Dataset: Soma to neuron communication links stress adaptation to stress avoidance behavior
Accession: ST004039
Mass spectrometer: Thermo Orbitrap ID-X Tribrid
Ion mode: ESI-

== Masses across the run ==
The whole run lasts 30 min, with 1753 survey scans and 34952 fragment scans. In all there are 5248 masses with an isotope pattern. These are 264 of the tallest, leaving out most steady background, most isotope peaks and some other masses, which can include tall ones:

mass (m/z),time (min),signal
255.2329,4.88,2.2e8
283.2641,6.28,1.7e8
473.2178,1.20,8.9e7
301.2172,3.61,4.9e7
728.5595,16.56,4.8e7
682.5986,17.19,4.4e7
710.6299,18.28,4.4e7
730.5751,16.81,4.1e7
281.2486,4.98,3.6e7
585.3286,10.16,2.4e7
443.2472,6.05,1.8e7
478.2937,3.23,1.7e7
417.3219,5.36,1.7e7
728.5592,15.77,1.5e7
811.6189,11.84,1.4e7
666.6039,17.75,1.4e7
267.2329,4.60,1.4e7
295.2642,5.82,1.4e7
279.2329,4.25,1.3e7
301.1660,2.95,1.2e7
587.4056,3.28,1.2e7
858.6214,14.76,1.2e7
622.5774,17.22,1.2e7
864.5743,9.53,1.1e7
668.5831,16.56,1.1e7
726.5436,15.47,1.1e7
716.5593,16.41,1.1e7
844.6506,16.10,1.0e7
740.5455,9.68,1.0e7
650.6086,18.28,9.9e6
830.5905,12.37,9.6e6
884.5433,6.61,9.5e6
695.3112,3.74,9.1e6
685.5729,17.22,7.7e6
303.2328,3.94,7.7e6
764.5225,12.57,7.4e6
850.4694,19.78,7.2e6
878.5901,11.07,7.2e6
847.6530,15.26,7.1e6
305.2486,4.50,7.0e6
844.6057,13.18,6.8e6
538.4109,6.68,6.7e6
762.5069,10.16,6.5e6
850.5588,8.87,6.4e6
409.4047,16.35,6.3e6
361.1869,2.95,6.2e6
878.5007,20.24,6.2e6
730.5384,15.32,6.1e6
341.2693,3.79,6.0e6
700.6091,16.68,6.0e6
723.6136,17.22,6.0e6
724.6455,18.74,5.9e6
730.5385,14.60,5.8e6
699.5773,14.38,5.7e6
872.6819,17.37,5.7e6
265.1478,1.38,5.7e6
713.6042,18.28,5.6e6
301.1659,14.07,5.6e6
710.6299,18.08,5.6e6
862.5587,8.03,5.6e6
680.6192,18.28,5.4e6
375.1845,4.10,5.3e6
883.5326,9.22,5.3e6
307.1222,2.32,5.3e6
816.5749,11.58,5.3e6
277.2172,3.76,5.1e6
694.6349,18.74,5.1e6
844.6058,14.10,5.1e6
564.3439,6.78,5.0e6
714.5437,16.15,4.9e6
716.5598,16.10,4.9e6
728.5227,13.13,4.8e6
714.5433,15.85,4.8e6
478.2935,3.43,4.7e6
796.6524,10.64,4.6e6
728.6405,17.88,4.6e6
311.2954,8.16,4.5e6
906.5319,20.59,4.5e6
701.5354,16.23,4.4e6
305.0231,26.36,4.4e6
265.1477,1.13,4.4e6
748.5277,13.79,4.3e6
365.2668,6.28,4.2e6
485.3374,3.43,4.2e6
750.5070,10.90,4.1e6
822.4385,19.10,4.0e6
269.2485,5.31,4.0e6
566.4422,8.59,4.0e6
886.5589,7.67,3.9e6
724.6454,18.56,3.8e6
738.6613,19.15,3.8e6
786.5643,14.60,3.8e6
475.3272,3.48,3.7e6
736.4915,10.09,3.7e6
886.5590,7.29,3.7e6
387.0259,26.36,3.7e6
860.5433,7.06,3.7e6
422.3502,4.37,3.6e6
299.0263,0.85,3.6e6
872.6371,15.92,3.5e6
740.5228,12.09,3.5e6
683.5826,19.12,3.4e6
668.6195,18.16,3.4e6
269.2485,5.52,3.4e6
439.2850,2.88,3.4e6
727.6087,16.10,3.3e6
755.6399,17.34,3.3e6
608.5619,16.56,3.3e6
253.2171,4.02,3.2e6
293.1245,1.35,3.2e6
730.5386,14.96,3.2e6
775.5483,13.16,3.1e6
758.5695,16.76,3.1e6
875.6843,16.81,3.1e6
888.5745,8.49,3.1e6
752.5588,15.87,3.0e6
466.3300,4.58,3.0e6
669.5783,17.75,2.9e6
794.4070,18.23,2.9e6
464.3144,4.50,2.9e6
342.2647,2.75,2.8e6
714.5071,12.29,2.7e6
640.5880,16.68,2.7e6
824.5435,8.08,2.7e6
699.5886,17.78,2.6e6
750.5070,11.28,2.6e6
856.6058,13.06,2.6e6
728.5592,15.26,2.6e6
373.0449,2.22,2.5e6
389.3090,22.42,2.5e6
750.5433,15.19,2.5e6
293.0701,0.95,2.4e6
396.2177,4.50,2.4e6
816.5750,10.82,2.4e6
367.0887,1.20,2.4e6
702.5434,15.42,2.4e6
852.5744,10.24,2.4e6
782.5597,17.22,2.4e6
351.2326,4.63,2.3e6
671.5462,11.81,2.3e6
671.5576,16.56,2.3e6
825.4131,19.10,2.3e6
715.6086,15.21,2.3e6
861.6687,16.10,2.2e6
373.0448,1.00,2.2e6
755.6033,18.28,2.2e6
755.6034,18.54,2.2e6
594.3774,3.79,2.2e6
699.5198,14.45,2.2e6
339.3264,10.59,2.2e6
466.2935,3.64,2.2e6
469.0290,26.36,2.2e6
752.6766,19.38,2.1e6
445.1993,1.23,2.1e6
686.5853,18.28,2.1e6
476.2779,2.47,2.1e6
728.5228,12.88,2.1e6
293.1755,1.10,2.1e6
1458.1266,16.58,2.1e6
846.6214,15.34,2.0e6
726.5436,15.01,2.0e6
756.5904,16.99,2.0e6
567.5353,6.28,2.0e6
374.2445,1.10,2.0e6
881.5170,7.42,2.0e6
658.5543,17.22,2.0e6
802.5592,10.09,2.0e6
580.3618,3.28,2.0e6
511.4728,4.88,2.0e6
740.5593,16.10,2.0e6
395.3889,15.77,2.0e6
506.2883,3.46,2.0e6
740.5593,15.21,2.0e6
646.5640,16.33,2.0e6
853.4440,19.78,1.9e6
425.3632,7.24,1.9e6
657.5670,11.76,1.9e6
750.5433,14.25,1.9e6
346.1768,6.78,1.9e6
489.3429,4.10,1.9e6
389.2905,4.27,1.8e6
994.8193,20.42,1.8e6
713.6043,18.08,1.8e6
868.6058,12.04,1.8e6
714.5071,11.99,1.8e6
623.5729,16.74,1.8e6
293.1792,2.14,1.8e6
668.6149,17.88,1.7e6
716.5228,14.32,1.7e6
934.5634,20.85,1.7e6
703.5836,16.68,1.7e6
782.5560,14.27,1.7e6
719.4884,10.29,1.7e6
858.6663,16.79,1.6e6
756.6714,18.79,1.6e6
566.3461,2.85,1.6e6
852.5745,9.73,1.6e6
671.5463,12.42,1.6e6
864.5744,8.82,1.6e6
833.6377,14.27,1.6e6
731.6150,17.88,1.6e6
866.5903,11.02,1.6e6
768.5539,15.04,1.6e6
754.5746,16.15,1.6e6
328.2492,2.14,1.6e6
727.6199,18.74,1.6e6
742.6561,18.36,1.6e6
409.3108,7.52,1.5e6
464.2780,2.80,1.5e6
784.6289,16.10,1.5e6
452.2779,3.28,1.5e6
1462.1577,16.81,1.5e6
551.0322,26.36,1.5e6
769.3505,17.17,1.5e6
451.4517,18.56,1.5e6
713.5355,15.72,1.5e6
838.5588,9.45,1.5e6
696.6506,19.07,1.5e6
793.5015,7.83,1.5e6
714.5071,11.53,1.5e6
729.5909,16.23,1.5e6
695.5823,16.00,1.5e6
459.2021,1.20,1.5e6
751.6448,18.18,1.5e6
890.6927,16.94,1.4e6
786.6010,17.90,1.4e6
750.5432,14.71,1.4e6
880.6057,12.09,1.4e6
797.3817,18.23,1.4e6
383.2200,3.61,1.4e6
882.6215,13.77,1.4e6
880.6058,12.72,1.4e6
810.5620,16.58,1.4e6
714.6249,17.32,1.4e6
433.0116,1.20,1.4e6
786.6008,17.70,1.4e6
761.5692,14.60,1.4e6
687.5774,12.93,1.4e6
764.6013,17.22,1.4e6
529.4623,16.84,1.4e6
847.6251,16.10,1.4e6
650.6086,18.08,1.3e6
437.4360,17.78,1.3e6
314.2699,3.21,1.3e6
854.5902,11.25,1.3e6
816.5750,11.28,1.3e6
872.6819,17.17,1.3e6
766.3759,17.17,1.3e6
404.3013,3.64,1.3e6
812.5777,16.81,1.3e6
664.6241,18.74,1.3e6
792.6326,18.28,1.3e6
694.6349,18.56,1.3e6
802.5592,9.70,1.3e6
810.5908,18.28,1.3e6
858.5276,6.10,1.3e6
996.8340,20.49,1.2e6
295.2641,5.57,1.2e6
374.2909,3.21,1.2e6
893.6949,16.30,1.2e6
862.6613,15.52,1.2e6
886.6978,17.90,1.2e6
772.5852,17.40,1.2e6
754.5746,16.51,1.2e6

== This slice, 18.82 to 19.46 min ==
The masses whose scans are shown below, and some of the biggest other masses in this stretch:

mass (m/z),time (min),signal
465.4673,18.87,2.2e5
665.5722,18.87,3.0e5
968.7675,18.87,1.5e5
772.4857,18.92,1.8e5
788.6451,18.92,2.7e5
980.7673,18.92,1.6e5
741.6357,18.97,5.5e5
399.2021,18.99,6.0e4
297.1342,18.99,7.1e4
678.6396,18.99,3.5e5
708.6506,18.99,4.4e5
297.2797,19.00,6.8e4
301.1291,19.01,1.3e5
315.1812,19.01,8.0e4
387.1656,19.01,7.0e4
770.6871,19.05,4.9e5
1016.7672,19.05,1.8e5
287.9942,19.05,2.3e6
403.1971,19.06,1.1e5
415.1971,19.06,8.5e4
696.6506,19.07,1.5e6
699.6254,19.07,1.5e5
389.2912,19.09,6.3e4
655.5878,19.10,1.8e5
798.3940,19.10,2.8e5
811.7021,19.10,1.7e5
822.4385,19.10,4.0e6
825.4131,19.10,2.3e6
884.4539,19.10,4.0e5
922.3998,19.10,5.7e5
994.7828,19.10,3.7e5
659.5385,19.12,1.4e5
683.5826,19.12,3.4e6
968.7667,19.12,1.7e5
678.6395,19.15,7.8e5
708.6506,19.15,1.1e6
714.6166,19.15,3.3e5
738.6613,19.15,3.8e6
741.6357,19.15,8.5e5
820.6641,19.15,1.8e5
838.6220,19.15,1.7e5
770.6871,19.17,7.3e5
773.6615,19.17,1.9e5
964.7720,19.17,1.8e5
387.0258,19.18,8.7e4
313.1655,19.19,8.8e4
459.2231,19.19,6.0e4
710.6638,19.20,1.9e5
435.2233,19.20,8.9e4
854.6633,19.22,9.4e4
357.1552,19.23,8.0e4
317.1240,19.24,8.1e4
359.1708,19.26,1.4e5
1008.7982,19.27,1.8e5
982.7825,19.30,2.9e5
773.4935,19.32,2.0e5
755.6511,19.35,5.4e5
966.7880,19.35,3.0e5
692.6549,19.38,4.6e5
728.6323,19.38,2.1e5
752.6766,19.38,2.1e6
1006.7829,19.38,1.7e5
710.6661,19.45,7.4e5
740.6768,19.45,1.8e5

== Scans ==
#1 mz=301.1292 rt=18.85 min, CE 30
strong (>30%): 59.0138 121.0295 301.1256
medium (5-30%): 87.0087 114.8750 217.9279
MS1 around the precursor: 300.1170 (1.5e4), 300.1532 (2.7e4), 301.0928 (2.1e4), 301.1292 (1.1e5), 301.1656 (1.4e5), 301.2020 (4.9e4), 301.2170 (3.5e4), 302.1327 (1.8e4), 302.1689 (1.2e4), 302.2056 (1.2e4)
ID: Ion formula probably C14H21O7-. The spectrum may be mixed.

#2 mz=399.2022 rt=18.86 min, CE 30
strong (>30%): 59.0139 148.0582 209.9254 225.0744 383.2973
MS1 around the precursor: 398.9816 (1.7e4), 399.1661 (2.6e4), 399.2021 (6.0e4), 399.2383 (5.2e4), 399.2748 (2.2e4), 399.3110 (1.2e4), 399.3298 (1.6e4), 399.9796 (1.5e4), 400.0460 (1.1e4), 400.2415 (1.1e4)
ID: Ion formula probably C20H31O8-. This scan alone may not settle the call. Some main peaks are unassigned, so the spectrum may be mixed. The spectrum may be mixed.

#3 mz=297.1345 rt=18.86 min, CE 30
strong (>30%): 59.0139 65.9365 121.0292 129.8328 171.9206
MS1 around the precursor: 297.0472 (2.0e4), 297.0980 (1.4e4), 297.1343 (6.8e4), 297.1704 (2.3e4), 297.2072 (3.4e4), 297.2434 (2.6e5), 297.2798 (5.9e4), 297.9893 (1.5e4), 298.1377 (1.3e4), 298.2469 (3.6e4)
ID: Ion formula probably C15H21O6-. This scan alone may not settle the call. The spectrum may be mixed.

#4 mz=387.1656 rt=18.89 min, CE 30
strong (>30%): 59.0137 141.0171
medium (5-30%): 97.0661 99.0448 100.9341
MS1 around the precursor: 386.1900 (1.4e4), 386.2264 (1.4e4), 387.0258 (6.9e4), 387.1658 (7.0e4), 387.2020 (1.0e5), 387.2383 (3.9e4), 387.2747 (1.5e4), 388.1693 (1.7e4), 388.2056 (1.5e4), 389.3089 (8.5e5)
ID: Ion formula probably C18H27O9-. This scan alone may not settle the call. The spectrum may be mixed.

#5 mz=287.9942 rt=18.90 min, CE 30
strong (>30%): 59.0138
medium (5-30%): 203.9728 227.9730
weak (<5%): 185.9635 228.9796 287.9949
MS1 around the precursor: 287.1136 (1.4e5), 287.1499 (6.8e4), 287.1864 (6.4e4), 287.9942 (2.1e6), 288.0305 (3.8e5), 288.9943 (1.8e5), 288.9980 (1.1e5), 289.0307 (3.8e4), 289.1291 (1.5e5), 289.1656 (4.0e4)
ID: Mass differences fit C2H4O2 to 227.9730. Formula: undetermined. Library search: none.

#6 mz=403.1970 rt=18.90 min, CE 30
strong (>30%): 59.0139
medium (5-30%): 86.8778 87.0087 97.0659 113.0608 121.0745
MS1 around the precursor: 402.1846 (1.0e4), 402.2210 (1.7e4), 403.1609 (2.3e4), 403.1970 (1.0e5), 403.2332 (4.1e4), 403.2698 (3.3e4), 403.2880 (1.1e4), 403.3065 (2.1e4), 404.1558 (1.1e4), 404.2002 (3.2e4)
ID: Ion formula C19H31O9-; adduct and structure open.

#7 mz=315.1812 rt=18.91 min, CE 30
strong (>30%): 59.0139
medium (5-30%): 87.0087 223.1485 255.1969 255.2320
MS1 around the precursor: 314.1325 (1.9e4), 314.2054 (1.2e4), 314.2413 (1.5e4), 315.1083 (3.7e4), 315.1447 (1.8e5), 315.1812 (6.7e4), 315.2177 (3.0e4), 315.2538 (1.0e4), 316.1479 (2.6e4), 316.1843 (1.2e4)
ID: Ion formula C16H27O6-; adduct and structure open.

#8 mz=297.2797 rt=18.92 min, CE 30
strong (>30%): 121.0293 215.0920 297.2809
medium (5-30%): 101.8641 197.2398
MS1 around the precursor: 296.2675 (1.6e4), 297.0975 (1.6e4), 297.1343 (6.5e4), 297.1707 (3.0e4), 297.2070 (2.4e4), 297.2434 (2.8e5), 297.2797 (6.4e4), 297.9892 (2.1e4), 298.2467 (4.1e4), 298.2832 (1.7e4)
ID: Ion formula probably C19H37O2-. The spectrum may be mixed.

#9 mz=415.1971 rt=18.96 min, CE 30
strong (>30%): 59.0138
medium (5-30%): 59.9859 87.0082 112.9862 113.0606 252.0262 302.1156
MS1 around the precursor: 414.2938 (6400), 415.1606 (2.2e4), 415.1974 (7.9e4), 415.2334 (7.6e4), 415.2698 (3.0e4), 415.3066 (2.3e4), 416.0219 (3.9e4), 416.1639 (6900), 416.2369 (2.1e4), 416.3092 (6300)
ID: Ion formula C20H31O9-; adduct and structure open.

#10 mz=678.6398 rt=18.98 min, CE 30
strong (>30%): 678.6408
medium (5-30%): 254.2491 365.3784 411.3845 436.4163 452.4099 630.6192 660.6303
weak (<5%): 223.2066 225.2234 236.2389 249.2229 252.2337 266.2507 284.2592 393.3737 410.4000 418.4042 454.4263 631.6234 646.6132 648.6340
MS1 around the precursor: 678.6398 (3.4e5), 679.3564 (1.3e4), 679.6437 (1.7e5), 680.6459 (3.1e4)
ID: Ion formula C43H84NO4-; adduct and structure open. Likely class: Sphingolipids.

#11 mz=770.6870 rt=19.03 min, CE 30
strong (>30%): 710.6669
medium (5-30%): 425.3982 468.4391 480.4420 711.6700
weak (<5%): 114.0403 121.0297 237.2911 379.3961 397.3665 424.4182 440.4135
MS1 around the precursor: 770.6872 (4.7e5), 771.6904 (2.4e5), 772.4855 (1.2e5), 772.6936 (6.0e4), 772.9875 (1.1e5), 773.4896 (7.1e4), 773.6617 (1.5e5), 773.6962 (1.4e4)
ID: Ion C46H92NO7-, likely [M+CH3COO]- of C44H89NO5; structure open. Likely class: Sphingolipids.

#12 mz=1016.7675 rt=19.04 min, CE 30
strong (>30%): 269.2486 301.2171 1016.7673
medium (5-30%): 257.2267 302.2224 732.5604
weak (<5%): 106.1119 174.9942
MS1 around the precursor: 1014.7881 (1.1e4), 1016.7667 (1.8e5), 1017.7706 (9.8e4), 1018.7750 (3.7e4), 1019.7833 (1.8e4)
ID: Ion C60H107NO9P-, likely [M-H]- of C60H108NO9P; structure open. Likely class: Glycerophospholipids.
Ranked candidates for C60H108NO9P [M-H]-:
- CCC=CCC=CCC=CCC=CCC=CCCCC(=O)OC(COC(=O)CCCCCCCCCCCCCCCC)COP(=O)(O)OCCNC(=O)CCCCCCCCCCCCCCCCC (50%)
- CCC=CCC=CCC=CCC=CCC=CCCCC(=O)OCC(COP(=O)(O)OCCNC(=O)CCCCCCCCCCCCCCCCC)OC(=O)CCCCCCCCCCCCCCCC (15%)
- other (35%)

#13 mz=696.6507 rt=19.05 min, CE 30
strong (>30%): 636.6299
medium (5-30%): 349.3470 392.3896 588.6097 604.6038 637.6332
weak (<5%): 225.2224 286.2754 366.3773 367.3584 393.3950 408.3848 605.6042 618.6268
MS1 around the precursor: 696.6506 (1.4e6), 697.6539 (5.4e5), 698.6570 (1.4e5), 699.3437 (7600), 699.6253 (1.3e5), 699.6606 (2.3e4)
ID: Lipid Cer 41:0;O2 (C41H83NO3, [M+CH3COO]-); chains and positions are not fixed.

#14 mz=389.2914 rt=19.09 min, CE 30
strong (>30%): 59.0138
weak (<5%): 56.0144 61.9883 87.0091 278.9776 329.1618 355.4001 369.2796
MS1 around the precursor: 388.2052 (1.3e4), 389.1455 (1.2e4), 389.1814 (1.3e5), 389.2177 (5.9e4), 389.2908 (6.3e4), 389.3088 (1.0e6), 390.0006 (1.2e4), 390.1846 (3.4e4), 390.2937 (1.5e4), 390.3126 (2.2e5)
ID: Ion formula C21H41O6-; adduct and structure open.

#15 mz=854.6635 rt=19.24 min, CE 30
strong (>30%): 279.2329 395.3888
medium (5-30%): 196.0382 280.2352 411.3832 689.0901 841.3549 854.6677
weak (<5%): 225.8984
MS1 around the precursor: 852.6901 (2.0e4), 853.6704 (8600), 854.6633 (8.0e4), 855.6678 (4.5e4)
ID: [M-H]- of PE 18:2_26:0, C49H94NO8P (rule-based lipid annotation). Double-bond positions are not determined.

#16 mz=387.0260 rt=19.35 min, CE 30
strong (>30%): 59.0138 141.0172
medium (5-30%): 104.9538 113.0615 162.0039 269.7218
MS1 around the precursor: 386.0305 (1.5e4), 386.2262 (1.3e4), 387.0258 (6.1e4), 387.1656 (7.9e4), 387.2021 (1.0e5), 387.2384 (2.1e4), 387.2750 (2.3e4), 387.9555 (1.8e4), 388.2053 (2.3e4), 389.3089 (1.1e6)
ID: Reads as salt cluster ion (C10H15O10Na4-). This scan alone may not settle the call. The spectrum may be mixed.

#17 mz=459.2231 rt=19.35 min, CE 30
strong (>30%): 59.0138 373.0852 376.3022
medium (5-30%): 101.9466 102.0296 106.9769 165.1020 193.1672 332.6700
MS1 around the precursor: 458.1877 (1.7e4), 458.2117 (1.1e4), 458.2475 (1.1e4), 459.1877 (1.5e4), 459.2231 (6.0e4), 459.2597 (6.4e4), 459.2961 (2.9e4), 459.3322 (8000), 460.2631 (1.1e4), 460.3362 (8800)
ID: Ion formula probably C22H35O10-. This ion alone may not settle the call. Some main peaks are unassigned, so the spectrum may be mixed. The spectrum may be mixed.

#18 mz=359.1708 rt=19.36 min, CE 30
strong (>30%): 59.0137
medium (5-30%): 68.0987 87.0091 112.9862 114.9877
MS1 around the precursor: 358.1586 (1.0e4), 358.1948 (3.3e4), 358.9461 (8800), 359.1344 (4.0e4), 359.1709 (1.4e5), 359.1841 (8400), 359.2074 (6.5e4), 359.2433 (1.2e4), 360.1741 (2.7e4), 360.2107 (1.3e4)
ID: Ion formula probably C17H27O8-.

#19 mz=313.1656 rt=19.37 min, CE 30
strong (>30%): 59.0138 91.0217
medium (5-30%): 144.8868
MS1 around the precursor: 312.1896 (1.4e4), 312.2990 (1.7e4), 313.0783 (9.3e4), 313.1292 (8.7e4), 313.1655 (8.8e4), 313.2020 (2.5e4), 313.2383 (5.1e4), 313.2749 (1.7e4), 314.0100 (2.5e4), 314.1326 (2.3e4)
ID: Ion formula probably C16H25O6-. This scan alone may not settle the call. The spectrum may be mixed.

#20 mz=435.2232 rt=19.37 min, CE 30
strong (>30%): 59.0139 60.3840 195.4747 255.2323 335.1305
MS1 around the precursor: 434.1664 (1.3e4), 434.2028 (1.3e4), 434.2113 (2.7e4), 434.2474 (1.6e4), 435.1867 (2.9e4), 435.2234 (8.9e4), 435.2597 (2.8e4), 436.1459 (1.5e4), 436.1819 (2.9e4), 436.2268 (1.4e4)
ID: Ion formula probably C20H35O10-. This scan alone may not settle the call.

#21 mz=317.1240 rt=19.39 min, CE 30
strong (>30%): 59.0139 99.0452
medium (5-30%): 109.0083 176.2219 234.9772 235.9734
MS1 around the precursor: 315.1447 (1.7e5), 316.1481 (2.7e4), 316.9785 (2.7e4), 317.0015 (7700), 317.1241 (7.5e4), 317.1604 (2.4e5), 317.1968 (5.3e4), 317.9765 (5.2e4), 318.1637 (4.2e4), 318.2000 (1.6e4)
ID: Ion formula C14H21O8-; adduct and structure open. This scan alone may not settle the call. The spectrum may be mixed.

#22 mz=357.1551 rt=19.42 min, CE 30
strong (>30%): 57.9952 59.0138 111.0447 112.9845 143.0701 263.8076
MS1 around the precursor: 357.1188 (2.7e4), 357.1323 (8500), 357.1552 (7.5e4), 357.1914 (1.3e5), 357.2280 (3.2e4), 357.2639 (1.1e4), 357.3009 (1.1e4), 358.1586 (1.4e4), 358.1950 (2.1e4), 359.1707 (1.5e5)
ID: Ion formula C17H25O8-; adduct and structure open. This scan alone may not settle the call. The spectrum may be mixed.

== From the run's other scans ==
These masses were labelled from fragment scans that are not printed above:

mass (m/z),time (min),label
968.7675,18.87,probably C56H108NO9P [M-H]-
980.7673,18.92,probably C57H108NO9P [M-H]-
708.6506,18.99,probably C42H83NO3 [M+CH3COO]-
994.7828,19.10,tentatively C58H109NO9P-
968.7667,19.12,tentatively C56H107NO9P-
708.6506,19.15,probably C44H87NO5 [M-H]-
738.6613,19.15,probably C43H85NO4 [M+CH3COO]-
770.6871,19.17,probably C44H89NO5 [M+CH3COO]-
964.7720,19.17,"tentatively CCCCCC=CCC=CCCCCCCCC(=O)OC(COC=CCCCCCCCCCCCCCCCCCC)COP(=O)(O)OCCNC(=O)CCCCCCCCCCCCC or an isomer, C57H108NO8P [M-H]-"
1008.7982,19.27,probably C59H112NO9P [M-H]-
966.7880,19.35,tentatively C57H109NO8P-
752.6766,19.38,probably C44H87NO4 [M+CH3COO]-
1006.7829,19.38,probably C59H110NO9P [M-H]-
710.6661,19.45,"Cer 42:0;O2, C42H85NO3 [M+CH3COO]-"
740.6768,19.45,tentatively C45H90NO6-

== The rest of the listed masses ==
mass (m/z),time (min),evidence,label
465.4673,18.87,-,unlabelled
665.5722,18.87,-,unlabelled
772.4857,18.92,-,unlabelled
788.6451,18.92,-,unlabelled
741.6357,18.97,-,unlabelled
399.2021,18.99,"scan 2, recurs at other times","tentatively C20H31O8- (the spectrum may be mixed) (perhaps background, or a peak's tail)"
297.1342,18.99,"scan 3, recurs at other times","tentatively C15H21O6- (the spectrum may be mixed) (perhaps background, or a peak's tail)"
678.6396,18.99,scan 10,C43H84NO4-
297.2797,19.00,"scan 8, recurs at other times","tentatively C19H37O2- (the spectrum may be mixed) (perhaps background, or a peak's tail)"
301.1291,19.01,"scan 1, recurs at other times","tentatively C14H21O7- (the spectrum may be mixed) (perhaps background, or a peak's tail)"
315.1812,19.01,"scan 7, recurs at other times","C16H27O6- (perhaps background, or a peak's tail)"
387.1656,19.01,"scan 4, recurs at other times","tentatively C18H27O9- (the spectrum may be mixed) (perhaps background, or a peak's tail)"
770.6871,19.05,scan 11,probably C44H89NO5 [M+CH3COO]-
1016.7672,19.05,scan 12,probably C60H108NO9P [M-H]-
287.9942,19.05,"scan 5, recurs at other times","unlabelled (perhaps background, or a peak's tail)"
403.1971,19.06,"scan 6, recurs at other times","C19H31O9- (perhaps background, or a peak's tail)"
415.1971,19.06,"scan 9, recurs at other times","C20H31O9- (perhaps background, or a peak's tail)"
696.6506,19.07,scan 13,"Cer 41:0;O2, C41H83NO3 [M+CH3COO]-"
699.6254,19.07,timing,probably [M+NO3]- of the molecule that gives 696.6506 (Cer 41:0;O2)
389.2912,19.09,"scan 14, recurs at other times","C21H41O6- (perhaps background, or a peak's tail)"
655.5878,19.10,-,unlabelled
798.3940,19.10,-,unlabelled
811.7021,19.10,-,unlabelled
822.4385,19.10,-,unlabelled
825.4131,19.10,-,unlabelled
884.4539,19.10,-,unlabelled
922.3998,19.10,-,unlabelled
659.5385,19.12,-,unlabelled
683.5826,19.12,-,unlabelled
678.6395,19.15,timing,probably [M-H]- of the molecule that gives 738.6613 (C43H85NO4)
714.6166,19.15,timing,probably [M+Cl]- of the molecule that gives 738.6613 (C43H85NO4)
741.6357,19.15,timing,probably [M+NO3]- of the molecule that gives 738.6613 (C43H85NO4)
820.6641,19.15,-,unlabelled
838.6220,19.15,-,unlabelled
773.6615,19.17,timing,probably [M+NO3]- of the molecule that gives 770.6871 (C44H89NO5)
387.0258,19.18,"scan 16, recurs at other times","probably a salt cluster ion (perhaps background, or a peak's tail)"
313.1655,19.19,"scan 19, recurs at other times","tentatively C16H25O6- (the spectrum may be mixed) (perhaps background, or a peak's tail)"
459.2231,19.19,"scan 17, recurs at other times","tentatively C22H35O10- (the spectrum may be mixed) (perhaps background, or a peak's tail)"
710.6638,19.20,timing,probably [M-H]- of the molecule that gives 770.6871 (C44H89NO5)
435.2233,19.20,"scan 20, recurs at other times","tentatively C20H35O10- (perhaps background, or a peak's tail)"
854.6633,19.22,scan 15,"PE 18:2_26:0, C49H94NO8P [M-H]-"
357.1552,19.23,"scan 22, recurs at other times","probably C17H25O8- (the spectrum may be mixed) (perhaps background, or a peak's tail)"
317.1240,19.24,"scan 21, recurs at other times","probably C14H21O8- (the spectrum may be mixed) (perhaps background, or a peak's tail)"
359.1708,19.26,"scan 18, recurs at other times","tentatively C17H27O8- (perhaps background, or a peak's tail)"
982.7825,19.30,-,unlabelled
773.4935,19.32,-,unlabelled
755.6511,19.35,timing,probably [M+NO3]- of the molecule that gives 752.6766 (C44H87NO4)
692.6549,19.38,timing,probably [M-H]- of the molecule that gives 752.6766 (C44H87NO4)
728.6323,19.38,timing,probably [M+Cl]- of the molecule that gives 752.6766 (C44H87NO4)

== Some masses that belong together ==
- At 19.07 min, 2 masses probably come from one molecule, Cer 41:0;O2 (C41H83NO3): 696.6506 [M+CH3COO]- and 699.6254 [M+NO3]-.
- At 19.15 min, 4 masses probably come from one molecule, C43H85NO4: 738.6613 [M+CH3COO]-, 678.6395 [M-H]-, 714.6166 [M+Cl]- and 741.6357 [M+NO3]-.
- At 19.17 min, 3 masses probably come from one molecule, C44H89NO5: 770.6871 [M+CH3COO]-, 710.6638 [M-H]- and 773.6615 [M+NO3]-.
- At 19.38 min, 4 masses probably come from one molecule, C44H87NO4: 752.6766 [M+CH3COO]-, 692.6549 [M-H]-, 728.6323 [M+Cl]- and 755.6511 [M+NO3]-.